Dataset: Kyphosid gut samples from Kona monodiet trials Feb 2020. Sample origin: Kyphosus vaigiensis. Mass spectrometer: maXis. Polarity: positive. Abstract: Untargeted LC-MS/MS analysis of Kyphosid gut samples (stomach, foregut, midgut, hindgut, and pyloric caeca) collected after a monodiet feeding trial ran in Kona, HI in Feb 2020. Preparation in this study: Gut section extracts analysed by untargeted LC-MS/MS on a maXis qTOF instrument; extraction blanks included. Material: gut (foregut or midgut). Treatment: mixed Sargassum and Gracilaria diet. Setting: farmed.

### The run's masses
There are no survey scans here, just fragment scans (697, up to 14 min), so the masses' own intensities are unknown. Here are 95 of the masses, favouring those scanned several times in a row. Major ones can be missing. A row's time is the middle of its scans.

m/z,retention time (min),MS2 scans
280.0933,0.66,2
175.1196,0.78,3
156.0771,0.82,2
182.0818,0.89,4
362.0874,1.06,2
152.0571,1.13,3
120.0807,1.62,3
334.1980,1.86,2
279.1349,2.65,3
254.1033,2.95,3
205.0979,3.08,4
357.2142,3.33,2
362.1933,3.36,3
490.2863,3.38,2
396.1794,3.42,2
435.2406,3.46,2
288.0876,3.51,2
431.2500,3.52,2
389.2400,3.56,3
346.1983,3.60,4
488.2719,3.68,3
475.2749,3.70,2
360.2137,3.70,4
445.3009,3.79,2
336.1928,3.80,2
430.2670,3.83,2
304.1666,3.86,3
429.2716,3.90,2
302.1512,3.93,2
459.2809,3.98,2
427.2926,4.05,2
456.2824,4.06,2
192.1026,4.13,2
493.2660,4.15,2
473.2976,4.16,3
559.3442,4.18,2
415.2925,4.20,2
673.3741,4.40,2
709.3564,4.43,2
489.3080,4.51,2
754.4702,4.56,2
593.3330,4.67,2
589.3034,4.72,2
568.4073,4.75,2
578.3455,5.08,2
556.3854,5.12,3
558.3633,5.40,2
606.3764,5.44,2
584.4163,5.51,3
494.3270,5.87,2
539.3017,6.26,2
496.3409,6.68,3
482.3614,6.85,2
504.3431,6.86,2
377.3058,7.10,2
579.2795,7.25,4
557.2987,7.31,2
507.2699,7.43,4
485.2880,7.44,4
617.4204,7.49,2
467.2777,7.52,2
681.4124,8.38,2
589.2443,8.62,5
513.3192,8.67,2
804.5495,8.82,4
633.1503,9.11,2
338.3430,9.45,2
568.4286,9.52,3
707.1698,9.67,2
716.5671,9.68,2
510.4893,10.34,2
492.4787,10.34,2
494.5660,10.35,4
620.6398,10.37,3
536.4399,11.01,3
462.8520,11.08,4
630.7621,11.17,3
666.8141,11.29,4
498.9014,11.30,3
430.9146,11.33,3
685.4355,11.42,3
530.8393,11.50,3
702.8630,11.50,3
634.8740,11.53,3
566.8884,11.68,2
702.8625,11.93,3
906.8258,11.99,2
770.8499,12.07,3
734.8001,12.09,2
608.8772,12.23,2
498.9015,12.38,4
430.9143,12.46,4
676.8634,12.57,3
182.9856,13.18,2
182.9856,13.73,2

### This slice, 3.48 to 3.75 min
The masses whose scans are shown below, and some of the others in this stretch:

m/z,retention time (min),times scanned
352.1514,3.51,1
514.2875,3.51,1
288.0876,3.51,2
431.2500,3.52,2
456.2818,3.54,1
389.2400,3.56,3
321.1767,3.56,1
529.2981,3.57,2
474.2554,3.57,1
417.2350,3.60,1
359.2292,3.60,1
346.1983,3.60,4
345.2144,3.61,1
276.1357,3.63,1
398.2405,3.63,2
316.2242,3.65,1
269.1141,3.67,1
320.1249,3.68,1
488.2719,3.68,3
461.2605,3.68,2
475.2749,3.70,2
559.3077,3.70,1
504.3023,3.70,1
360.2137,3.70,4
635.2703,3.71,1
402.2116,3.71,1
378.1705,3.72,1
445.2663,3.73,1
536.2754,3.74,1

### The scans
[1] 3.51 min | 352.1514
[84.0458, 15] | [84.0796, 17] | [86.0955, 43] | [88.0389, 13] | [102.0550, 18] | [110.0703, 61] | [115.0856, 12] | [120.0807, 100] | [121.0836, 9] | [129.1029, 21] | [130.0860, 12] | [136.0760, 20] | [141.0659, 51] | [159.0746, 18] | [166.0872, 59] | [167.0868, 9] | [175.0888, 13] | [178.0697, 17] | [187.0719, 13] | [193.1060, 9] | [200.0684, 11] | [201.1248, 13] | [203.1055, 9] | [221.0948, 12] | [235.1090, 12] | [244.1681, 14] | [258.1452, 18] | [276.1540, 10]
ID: Likely formula C16H21N3O6 ([M+H]+, ion C16H22N3O6+).
Annotated peaks:
  m/z 86.0955 C5H12N+
  m/z 88.0389 C3H6NO2+
  m/z 102.0550 C4H8NO2+
  m/z 110.0703 C5H8N3+
  m/z 115.0856 C5H11N2O+
  m/z 120.0807 C8H10N+
  m/z 129.1029 C6H13N2O+
  m/z 130.0860 C6H12NO2+
  m/z 136.0760 C8H10NO+
  m/z 141.0659 C6H9N2O2+
  m/z 187.0719 C7H11N2O4+
  m/z 193.1060 C8H17O5+
  m/z 200.0684 C9H12O5+•
  m/z 201.1248 C12H15N3+•
  m/z 221.0948 C14H11N3+•
  m/z 235.1090 C15H13N3+•

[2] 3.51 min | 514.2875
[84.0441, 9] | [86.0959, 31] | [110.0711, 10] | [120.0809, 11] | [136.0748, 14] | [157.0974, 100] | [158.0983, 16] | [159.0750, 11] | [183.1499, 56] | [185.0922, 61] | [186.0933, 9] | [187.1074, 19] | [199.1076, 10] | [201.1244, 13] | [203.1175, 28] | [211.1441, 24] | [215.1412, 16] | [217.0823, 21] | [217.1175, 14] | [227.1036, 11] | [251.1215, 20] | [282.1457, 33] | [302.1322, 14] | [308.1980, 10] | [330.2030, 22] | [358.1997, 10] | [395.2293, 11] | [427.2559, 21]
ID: Likely formula C23H39N5O8 ([M+H]+, ion C23H40N5O8+).
Annotated peaks:
  m/z 84.0441 C4H6NO+
  m/z 86.0959 C5H12N+
  m/z 110.0711 C5H8N3+
  m/z 120.0809 C8H10N+
  m/z 136.0748 C8H10NO+
  m/z 157.0974 C7H13N2O2+
  m/z 183.1499 C10H19N2O+
  m/z 185.0922 C8H13N2O3+
  m/z 187.1074 C8H15N2O3+
  m/z 199.1076 C9H15N2O3+
  m/z 203.1175 C12H15N2O+
  m/z 211.1441 C11H19N2O2+
  m/z 215.1412 C13H17N3+•
  m/z 217.0823 C8H13N2O5+
  m/z 217.1175 C9H17N2O4+
  m/z 330.2030 C15H28N3O5+
  m/z 358.1997 C21H28NO4+
  m/z 395.2293 C19H31N4O5+
Structure candidates for C23H39N5O8 [M+H]+, most likely first:
  CCC(C)C(NC(=O)C1CCCN1C(=O)C1CCCN1C(=O)C(N)CO)C(=O)NC(C(=O)O)C(C)O (in silico): 0.10
  CC(C)CC(NC(=O)C1CCCN1C(=O)C1CCCN1C(=O)C(N)CO)C(=O)NC(C(=O)O)C(C)O (in silico): 0.06
  none of these: 0.84

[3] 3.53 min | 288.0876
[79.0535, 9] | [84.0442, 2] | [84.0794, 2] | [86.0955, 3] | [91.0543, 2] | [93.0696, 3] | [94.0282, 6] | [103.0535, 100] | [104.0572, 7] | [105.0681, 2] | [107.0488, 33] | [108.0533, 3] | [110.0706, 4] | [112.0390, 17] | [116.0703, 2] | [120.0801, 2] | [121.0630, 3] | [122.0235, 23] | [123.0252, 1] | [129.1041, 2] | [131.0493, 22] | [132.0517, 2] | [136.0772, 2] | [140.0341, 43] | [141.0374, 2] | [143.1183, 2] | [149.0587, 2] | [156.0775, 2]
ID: Likely formula C15H13NO5 ([M+H]+, ion C15H14NO5+).
Annotated peaks:
  m/z 79.0535 C6H7+
  m/z 94.0282 C5H4NO+
  m/z 103.0535 C8H7+
  m/z 107.0488 C7H7O+
  m/z 112.0390 C5H6NO2+
  m/z 122.0235 C6H4NO2+
  m/z 131.0493 C9H7O+
  m/z 140.0341 C6H6NO3+
Structure candidates for C15H13NO5 [M+H]+, most likely first:
  O=C(OC(Cc1ccccc1)C(=O)O)c1cccnc1O (in silico): 0.16
  O=C(O)c1ccc(=O)n(C(Cc2ccccc2)C(=O)O)c1: 0.07
  none of these: 0.77

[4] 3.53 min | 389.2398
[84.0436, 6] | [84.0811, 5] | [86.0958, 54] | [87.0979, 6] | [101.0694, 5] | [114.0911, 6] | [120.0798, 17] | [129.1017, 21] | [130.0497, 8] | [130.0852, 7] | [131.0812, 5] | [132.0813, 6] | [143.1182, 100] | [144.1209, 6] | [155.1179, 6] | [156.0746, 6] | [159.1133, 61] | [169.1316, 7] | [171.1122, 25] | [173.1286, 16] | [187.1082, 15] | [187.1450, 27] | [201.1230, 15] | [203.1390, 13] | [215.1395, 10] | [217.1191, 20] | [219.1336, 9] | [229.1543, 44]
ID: Likely formula C17H32N4O6 ([M+H]+, ion C17H33N4O6+).
Annotated peaks:
  m/z 84.0436 C4H6NO+
  m/z 84.0811 C5H10N+
  m/z 86.0958 C5H12N+
  m/z 114.0911 C6H12NO+
  m/z 120.0798 C8H10N+
  m/z 129.1017 C6H13N2O+
  m/z 130.0497 C5H8NO3+
  m/z 131.0812 C5H11N2O2+
  m/z 132.0813 C9H10N+
  m/z 143.1182 C7H15N2O+
  m/z 155.1179 C8H15N2O+
  m/z 159.1133 C7H15N2O2+
  m/z 171.1122 C8H15N2O2+
  m/z 173.1286 C8H17N2O2+
  m/z 187.1082 C8H15N2O3+
  m/z 201.1230 C9H17N2O3+
  m/z 203.1390 C9H19N2O3+
  m/z 215.1395 C10H19N2O3+
  m/z 217.1191 C9H17N2O4+
  m/z 219.1336 C9H19N2O4+
  m/z 229.1543 C11H21N2O3+

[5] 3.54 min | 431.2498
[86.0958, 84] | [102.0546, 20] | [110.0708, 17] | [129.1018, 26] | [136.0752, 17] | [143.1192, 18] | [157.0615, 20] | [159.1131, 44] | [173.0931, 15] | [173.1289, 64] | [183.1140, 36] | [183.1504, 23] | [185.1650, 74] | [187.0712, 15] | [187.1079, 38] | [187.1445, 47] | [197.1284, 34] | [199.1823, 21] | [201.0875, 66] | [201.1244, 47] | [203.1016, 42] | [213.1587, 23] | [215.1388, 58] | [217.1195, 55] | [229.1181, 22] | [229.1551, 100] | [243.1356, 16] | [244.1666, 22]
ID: Best ion formula, uncertain: C19H35N4O7+. This scan alone may not settle the call.
Annotated peaks:
  m/z 86.0958 C5H12N+
  m/z 102.0546 C4H8NO2+
  m/z 110.0708 C5H8N3+
  m/z 129.1018 C6H13N2O+
  m/z 136.0752 C8H10NO+
  m/z 157.0615 C6H9N2O3+
  m/z 159.1131 C7H15N2O2+
  m/z 173.1289 C8H17N2O2+
  m/z 185.1650 C10H21N2O+
  m/z 187.0712 C7H11N2O4+
  m/z 187.1079 C8H15N2O3+
  m/z 187.1445 C9H19N2O2+
  m/z 197.1284 C10H17N2O2+
  m/z 201.0875 C8H13N2O4+
  m/z 203.1016 C8H15N2O4+
  m/z 213.1587 C11H21N2O2+
  m/z 215.1388 C10H19N2O3+
  m/z 229.1181 C10H17N2O4+
  m/z 229.1551 C11H21N2O3+

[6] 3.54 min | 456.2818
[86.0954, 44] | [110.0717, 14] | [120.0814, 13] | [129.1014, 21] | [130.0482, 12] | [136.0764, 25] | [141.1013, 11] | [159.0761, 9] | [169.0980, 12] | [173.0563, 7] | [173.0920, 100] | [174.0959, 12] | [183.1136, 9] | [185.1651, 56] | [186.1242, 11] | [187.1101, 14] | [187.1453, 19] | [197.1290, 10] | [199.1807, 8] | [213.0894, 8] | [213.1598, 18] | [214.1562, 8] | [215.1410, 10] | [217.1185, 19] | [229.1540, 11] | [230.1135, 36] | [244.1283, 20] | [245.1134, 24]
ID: Ion formula C21H38N5O6+; adduct and structure open. Likely class: Polypeptides.
Annotated peaks:
  m/z 86.0954 C5H12N+
  m/z 110.0717 C5H8N3+
  m/z 120.0814 C8H10N+
  m/z 129.1014 C6H13N2O+
  m/z 136.0764 C8H10NO+
  m/z 141.1013 C7H13N2O+
  m/z 159.0761 C6H11N2O3+
  m/z 169.0980 C8H13N2O2+
  m/z 173.0563 C6H9N2O4+
  m/z 173.0920 C7H13N2O3+
  m/z 185.1651 C10H21N2O+
  m/z 186.1242 C8H16N3O2+
  m/z 187.1101 C11H13N3+•
  m/z 197.1290 C10H17N2O2+
  m/z 199.1807 C11H23N2O+
  m/z 213.1598 C11H21N2O2+
  m/z 217.1185 C9H17N2O4+
  m/z 229.1540 C11H21N2O3+
  m/z 230.1135 C9H16N3O4+
  m/z 244.1283 C10H18N3O4+
  m/z 245.1134 C10H17N2O5+

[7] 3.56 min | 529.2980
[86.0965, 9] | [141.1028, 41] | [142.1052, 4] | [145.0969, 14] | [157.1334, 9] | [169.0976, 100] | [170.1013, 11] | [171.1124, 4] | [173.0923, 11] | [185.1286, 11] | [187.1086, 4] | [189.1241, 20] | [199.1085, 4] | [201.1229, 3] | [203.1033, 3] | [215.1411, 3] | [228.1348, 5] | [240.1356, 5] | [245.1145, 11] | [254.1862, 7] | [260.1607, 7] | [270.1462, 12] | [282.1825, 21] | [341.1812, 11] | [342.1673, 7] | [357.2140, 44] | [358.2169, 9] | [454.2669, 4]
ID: Small ions: 157.1334 C8H17N2O+, 145.0969 C6H13N2O2+, 141.1028 C7H13N2O+, 86.0965 C5H12N+.

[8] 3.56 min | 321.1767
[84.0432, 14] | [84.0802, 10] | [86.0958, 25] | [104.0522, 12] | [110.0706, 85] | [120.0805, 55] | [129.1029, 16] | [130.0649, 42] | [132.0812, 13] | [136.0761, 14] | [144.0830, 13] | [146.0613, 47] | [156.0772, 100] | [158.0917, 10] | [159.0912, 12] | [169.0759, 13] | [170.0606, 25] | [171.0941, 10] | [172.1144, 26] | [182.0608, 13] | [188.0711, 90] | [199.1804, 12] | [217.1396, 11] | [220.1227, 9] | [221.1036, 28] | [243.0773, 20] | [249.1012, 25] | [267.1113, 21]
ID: Small ions: 158.0917 C6H12N3O2+, 136.0761 C8H10NO+, 132.0812 C9H10N+, 129.1029 C6H13N2O+, 120.0805 C8H10N+, 110.0706 C5H8N3+, 86.0958 C5H12N+, 84.0802 C5H10N+. Commonly read as 120.0805 (phenylalanine immonium), 110.0706 (histidine immonium), 86.0958 (leucine or isoleucine immonium), though other structures fit.

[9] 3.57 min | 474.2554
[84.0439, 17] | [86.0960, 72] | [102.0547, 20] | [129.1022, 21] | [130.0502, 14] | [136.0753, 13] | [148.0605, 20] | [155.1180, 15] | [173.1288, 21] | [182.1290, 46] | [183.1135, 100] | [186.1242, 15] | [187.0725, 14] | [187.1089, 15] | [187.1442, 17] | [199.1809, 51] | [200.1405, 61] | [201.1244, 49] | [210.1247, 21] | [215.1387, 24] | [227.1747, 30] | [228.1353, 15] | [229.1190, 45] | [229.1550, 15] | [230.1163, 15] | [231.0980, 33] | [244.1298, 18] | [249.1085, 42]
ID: Likely formula C20H35N5O8 ([M+H]+, ion C20H36N5O8+). This scan alone may not settle the call.
Annotated peaks:
  m/z 84.0439 C4H6NO+
  m/z 86.0960 C5H12N+
  m/z 102.0547 C4H8NO2+
  m/z 129.1022 C6H13N2O+
  m/z 130.0502 C5H8NO3+
  m/z 136.0753 C8H10NO+
  m/z 148.0605 C5H10NO4+
  m/z 155.1180 C8H15N2O+
  m/z 173.1288 C8H17N2O2+
  m/z 182.1290 C9H16N3O+
  m/z 183.1135 C9H15N2O2+
  m/z 186.1242 C8H16N3O2+
  m/z 187.1442 C9H19N2O2+
  m/z 199.1809 C11H23N2O+
  m/z 210.1247 C12H18O3+•
  m/z 215.1387 C10H19N2O3+
  m/z 227.1747 C12H23N2O2+
  m/z 229.1190 C10H17N2O4+
  m/z 229.1550 C11H21N2O3+
  m/z 231.0980 C9H15N2O5+
  m/z 244.1298 C10H18N3O4+
  m/z 249.1085 C9H17N2O6+

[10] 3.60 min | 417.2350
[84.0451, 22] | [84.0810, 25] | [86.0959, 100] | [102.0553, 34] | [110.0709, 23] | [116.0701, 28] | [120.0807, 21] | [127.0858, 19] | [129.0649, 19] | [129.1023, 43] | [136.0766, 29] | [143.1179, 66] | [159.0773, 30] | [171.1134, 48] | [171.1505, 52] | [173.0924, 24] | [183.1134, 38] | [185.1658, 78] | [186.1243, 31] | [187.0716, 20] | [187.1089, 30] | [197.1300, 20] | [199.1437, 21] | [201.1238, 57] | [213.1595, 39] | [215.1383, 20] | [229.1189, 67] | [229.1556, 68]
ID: Likely formula C18H32N4O7 ([M+H]+, ion C18H33N4O7+).
Annotated peaks:
  m/z 84.0451 C4H6NO+
  m/z 84.0810 C5H10N+
  m/z 86.0959 C5H12N+
  m/z 102.0553 C4H8NO2+
  m/z 110.0709 C5H8N3+
  m/z 116.0701 C5H10NO2+
  m/z 120.0807 C8H10N+
  m/z 127.0858 C6H11N2O+
  m/z 129.0649 C5H9N2O2+
  m/z 129.1023 C6H13N2O+
  m/z 143.1179 C7H15N2O+
  m/z 171.1134 C8H15N2O2+
  m/z 173.0924 C7H13N2O3+
  m/z 183.1134 C9H15N2O2+
  m/z 186.1243 C8H16N3O2+
  m/z 187.0716 C7H11N2O4+
  m/z 199.1437 C10H19N2O2+
  m/z 201.1238 C9H17N2O3+
  m/z 213.1595 C11H21N2O2+
  m/z 215.1383 C10H19N2O3+
  m/z 229.1189 C10H17N2O4+

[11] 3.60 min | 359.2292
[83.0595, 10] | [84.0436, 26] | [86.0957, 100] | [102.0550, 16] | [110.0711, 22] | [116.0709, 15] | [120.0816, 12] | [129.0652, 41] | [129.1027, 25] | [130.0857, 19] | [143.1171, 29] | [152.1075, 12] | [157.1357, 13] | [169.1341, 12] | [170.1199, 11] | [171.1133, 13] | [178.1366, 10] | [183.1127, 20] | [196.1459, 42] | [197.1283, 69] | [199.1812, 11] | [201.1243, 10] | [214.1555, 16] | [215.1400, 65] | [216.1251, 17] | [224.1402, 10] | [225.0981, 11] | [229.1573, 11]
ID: Tentatively Gln-Val-Leu, CC(C)CC(NC(=O)C(NC(=O)C(N)CCC(N)=O)C(C)C)C(=O)O or a related isomer (C16H30N4O5, [M+H]+).
Annotated peaks:
  m/z 83.0595 C4H7N2+
  m/z 84.0436 C4H6NO+
  m/z 86.0957 C5H12N+
  m/z 102.0550 C4H8NO2+
  m/z 110.0711 C5H8N3+
  m/z 116.0709 C5H10NO2+
  m/z 120.0816 C8H10N+
  m/z 129.0652 C5H9N2O2+
  m/z 129.1027 C6H13N2O+
  m/z 130.0857 C6H12NO2+
  m/z 143.1171 C7H15N2O+
  m/z 152.1075 C9H14NO+
  m/z 169.1341 C9H17N2O+
  m/z 171.1133 C8H15N2O2+
  m/z 183.1127 C9H15N2O2+
  m/z 197.1283 C10H17N2O2+
  m/z 199.1812 C11H23N2O+
  m/z 214.1555 C10H20N3O2+
  m/z 216.1251 C13H16N2O+•
  m/z 229.1573 C14H19N3+•

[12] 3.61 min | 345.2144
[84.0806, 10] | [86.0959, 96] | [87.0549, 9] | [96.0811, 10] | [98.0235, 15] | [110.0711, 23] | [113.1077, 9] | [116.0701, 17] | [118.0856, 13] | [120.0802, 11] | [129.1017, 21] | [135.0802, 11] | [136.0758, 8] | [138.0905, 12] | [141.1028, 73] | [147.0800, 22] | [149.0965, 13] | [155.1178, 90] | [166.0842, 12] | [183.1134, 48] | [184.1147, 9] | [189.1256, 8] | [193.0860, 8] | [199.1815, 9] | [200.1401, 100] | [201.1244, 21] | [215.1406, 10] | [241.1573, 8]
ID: Likely formula C15H28N4O5 ([M+H]+, ion C15H29N4O5+).
Annotated peaks:
  m/z 84.0806 C5H10N+
  m/z 86.0959 C5H12N+
  m/z 87.0549 C3H7N2O+
  m/z 96.0811 C6H10N+
  m/z 98.0235 C4H4NO2+
  m/z 110.0711 C5H8N3+
  m/z 113.1077 C6H13N2+
  m/z 116.0701 C5H10NO2+
  m/z 118.0856 C5H12NO2+
  m/z 120.0802 C8H10N+
  m/z 129.1017 C6H13N2O+
  m/z 135.0802 C9H11O+
  m/z 136.0758 C8H10NO+
  m/z 138.0905 C8H12NO+
  m/z 141.1028 C7H13N2O+
  m/z 147.0800 C10H11O+
  m/z 149.0965 C10H13O+
  m/z 155.1178 C8H15N2O+
  m/z 183.1134 C9H15N2O2+
  m/z 215.1406 C13H17N3+•
Structure candidates for C15H28N4O5 [M+H]+, most likely first:
  Asn-Leu-Val, CC(C)CC(NC(=O)C(N)CC(N)=O)C(=O)NC(C(=O)O)C(C)C: 0.15
  Asn-Ile-Val, CCC(C)C(NC(=O)C(N)CC(N)=O)C(=O)NC(C(=O)O)C(C)C: 0.11
  none of these: 0.74

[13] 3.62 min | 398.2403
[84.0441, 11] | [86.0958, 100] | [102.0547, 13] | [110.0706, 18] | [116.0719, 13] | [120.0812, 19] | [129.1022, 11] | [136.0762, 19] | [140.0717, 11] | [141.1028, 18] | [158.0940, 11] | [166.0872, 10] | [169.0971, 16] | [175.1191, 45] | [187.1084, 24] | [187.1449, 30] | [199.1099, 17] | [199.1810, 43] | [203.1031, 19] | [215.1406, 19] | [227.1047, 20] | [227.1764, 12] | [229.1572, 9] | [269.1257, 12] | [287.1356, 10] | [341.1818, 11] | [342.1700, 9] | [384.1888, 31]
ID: Small ions: 169.0971 C8H13N2O2+, 141.1028 C7H13N2O+, 136.0762 C8H10NO+, 129.1022 C6H13N2O+, 120.0812 C8H10N+, 110.0706 C5H8N3+, 102.0547 C4H8NO2+, 86.0958 C5H12N+, 84.0441 C4H6NO+. Commonly read as 136.0762 (tyrosine immonium), 120.0812 (phenylalanine immonium), 110.0706 (histidine immonium), though other structures fit.

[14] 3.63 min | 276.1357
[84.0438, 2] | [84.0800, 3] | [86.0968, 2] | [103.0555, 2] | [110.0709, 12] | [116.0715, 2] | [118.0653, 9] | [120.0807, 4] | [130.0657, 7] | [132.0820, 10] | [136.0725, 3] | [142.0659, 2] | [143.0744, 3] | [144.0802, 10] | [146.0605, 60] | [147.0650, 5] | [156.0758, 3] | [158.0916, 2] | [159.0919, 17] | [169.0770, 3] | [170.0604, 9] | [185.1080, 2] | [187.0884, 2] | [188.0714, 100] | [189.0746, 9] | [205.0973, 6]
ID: [M+H]+ of C14H17N3O3; probably Alanyl-tryptophan, CC(N)C(=O)NC(Cc1c[nH]c2ccccc12)C(=O)O or a near isomer. Likely class: Carboxylic acids and derivatives.
Annotated peaks:
  m/z 110.0709 C5H8N3+
  m/z 118.0653 C8H8N+
  m/z 130.0657 C9H8N+
  m/z 144.0802 C10H10N+
  m/z 146.0605 C9H8NO+
  m/z 159.0919 C10H11N2+
  m/z 170.0604 C11H8NO+
  m/z 188.0714 C11H10NO2+
  m/z 205.0973 C11H13N2O2+

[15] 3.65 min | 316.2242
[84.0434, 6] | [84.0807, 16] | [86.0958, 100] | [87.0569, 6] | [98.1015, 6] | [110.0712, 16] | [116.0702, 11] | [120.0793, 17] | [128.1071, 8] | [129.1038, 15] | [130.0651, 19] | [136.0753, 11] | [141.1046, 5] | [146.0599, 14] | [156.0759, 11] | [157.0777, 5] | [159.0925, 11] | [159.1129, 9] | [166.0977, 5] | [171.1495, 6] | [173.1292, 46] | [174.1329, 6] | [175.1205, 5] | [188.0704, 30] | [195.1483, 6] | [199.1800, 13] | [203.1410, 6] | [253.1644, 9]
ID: Likely formula C15H29N3O4 ([M+H]+, ion C15H30N3O4+). This scan alone may not settle the call.
Annotated peaks:
  m/z 84.0434 C4H6NO+
  m/z 84.0807 C5H10N+
  m/z 86.0958 C5H12N+
  m/z 110.0712 C5H8N3+
  m/z 116.0702 C5H10NO2+
  m/z 128.1071 C7H14NO+
  m/z 130.0651 C9H8N+
  m/z 136.0753 C8H10NO+
  m/z 146.0599 C9H8NO+
  m/z 156.0759 C6H10N3O2+
  m/z 159.0925 C10H11N2+
  m/z 159.1129 C7H15N2O2+
  m/z 166.0977 C8H12N3O+
  m/z 171.1495 C9H19N2O+
  m/z 173.1292 C8H17N2O2+
  m/z 195.1483 C11H19N2O+
  m/z 199.1800 C11H23N2O+

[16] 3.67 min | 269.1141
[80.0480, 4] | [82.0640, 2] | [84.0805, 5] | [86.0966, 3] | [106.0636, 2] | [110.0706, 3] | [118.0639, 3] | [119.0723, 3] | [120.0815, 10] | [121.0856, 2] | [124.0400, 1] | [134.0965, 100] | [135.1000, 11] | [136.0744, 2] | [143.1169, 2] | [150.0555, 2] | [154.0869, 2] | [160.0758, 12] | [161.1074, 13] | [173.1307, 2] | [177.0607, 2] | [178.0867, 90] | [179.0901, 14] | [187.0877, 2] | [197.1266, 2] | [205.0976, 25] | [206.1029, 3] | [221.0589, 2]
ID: Likely formula C12H16N2O5 ([M+H]+, ion C12H17N2O5+). Likely class: Carboxylic acids and derivatives.
Annotated peaks:
  m/z 84.0805 C5H10N+
  m/z 120.0815 C8H10N+
  m/z 134.0965 C9H12N+
  m/z 160.0758 C10H10NO+
  m/z 161.1074 C10H13N2+
  m/z 178.0867 C10H12NO2+
  m/z 205.0976 C11H13N2O2+
Structure candidates for C12H16N2O5 [M+H]+, most likely first:
  NC(CCCCn1c(C=O)ccc1C(=O)O)C(=O)O (in silico): 0.19
  none of these: 0.81

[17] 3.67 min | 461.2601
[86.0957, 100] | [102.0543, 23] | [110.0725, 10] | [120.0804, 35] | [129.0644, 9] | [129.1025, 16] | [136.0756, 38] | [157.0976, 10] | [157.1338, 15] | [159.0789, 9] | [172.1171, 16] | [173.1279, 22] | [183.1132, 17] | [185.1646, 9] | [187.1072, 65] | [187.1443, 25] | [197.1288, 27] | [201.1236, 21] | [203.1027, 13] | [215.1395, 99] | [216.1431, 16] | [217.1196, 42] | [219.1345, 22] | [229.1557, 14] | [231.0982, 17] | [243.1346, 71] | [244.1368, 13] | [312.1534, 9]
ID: Likely formula C20H36N4O8 ([M+H]+, ion C20H37N4O8+). Likely class: Polypeptides.
Annotated peaks:
  m/z 86.0957 C5H12N+
  m/z 102.0543 C4H8NO2+
  m/z 120.0804 C8H10N+
  m/z 129.1025 C6H13N2O+
  m/z 136.0756 C8H10NO+
  m/z 157.0976 C7H13N2O2+
  m/z 157.1338 C8H17N2O+
  m/z 173.1279 C8H17N2O2+
  m/z 183.1132 C9H15N2O2+
  m/z 185.1646 C10H21N2O+
  m/z 187.1072 C8H15N2O3+
  m/z 187.1443 C9H19N2O2+
  m/z 197.1288 C10H17N2O2+
  m/z 201.1236 C9H17N2O3+
  m/z 203.1027 C8H15N2O4+
  m/z 215.1395 C10H19N2O3+
  m/z 219.1345 C9H19N2O4+
  m/z 231.0982 C9H15N2O5+
  m/z 243.1346 C11H19N2O4+

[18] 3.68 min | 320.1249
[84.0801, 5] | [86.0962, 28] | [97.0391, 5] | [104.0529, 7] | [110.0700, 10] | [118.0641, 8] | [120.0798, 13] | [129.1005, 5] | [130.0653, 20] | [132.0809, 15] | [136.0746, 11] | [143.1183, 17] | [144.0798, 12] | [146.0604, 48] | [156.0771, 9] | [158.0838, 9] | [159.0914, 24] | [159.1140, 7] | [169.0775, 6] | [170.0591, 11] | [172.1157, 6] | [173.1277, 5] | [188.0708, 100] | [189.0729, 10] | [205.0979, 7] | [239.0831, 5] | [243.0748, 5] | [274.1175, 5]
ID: Tentatively aspartyltryptophan, NC(CC(=O)O)C(=O)NC(Cc1c[nH]c2ccccc12)C(=O)O or a related isomer (C15H17N3O5, [M+H]+). Likely class: Carboxylic acids and derivatives.
Annotated peaks:
  m/z 84.0801 C5H10N+
  m/z 86.0962 C5H12N+
  m/z 97.0391 C4H5N2O+
  m/z 118.0641 C8H8N+
  m/z 120.0798 C8H10N+
  m/z 130.0653 C9H8N+
  m/z 132.0809 C9H10N+
  m/z 136.0746 C8H10NO+
  m/z 144.0798 C10H10N+
  m/z 146.0604 C9H8NO+
  m/z 156.0771 C6H10N3O2+
  m/z 159.0914 C10H11N2+
  m/z 170.0591 C11H8NO+
  m/z 188.0708 C11H10NO2+
  m/z 205.0979 C11H13N2O2+
  m/z 274.1175 C14H16N3O3+

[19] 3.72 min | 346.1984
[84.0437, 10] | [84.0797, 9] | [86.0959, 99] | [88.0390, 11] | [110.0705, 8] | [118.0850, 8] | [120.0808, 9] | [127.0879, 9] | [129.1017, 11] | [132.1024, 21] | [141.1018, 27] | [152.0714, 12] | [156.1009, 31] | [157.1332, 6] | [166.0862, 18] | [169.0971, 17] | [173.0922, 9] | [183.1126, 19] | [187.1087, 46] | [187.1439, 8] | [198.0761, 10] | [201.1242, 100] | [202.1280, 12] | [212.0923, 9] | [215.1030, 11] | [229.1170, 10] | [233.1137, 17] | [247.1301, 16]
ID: Likely formula C15H27N3O6 ([M+H]+, ion C15H28N3O6+).
Annotated peaks:
  m/z 84.0437 C4H6NO+
  m/z 84.0797 C5H10N+
  m/z 86.0959 C5H12N+
  m/z 88.0390 C3H6NO2+
  m/z 110.0705 C5H8N3+
  m/z 120.0808 C8H10N+
  m/z 129.1017 C6H13N2O+
  m/z 132.1024 C6H14NO2+
  m/z 141.1018 C7H13N2O+
  m/z 152.0714 C8H10NO2+
  m/z 156.1009 C8H14NO2+
  m/z 157.1332 C8H17N2O+
  m/z 166.0862 C9H12NO2+
  m/z 169.0971 C8H13N2O2+
  m/z 173.0922 C7H13N2O3+
  m/z 183.1126 C9H15N2O2+
  m/z 187.1439 C9H19N2O2+
  m/z 198.0761 C9H12NO4+
  m/z 201.1242 C9H17N2O3+
  m/z 212.0923 C10H14NO4+
  m/z 215.1030 C9H15N2O4+
  m/z 229.1170 C10H17N2O4+
  m/z 233.1137 C9H17N2O5+
  m/z 247.1301 C13H17N3O2+•
Structure candidates for C15H27N3O6 [M+H]+, most likely first:
  Asp-Ile-Val, CCC(C)C(NC(=O)C(N)CC(=O)O)C(=O)NC(C(=O)O)C(C)C: 0.15
  Asp-Leu-Val, CC(C)CC(NC(=O)C(N)CC(=O)O)C(=O)NC(C(=O)O)C(C)C: 0.12
  none of these: 0.73

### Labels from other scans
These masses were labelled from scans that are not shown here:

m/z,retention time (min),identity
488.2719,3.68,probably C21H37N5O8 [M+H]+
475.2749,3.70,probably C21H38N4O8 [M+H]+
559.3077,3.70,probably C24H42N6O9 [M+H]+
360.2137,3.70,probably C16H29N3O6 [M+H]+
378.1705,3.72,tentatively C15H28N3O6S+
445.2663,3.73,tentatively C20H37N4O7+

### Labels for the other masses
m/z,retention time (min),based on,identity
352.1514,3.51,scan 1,probably C16H21N3O6 [M+H]+
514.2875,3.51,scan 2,probably C23H39N5O8 [M+H]+
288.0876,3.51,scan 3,probably C15H13NO5 [M+H]+
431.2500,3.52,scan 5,tentatively C19H35N4O7+
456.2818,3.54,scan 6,C21H38N5O6+
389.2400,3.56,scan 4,probably C17H32N4O6 [M+H]+
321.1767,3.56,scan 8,unassigned
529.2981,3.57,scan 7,unassigned
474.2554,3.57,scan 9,probably C20H35N5O8 [M+H]+
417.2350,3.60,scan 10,probably C18H32N4O7 [M+H]+
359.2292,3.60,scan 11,"tentatively Gln-Val-Leu or an isomer, C16H30N4O5 [M+H]+"
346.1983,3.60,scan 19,probably C15H27N3O6 [M+H]+
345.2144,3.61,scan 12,probably C15H28N4O5 [M+H]+
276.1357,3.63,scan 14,"likely Alanyl-tryptophan or an isomer, C14H17N3O3 [M+H]+"
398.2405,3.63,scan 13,unassigned
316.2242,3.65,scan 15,probably C15H29N3O4 [M+H]+
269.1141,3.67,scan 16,probably C12H16N2O5 [M+H]+
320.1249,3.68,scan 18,"tentatively aspartyltryptophan or an isomer, C15H17N3O5 [M+H]+"
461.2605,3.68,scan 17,probably C20H36N4O8 [M+H]+
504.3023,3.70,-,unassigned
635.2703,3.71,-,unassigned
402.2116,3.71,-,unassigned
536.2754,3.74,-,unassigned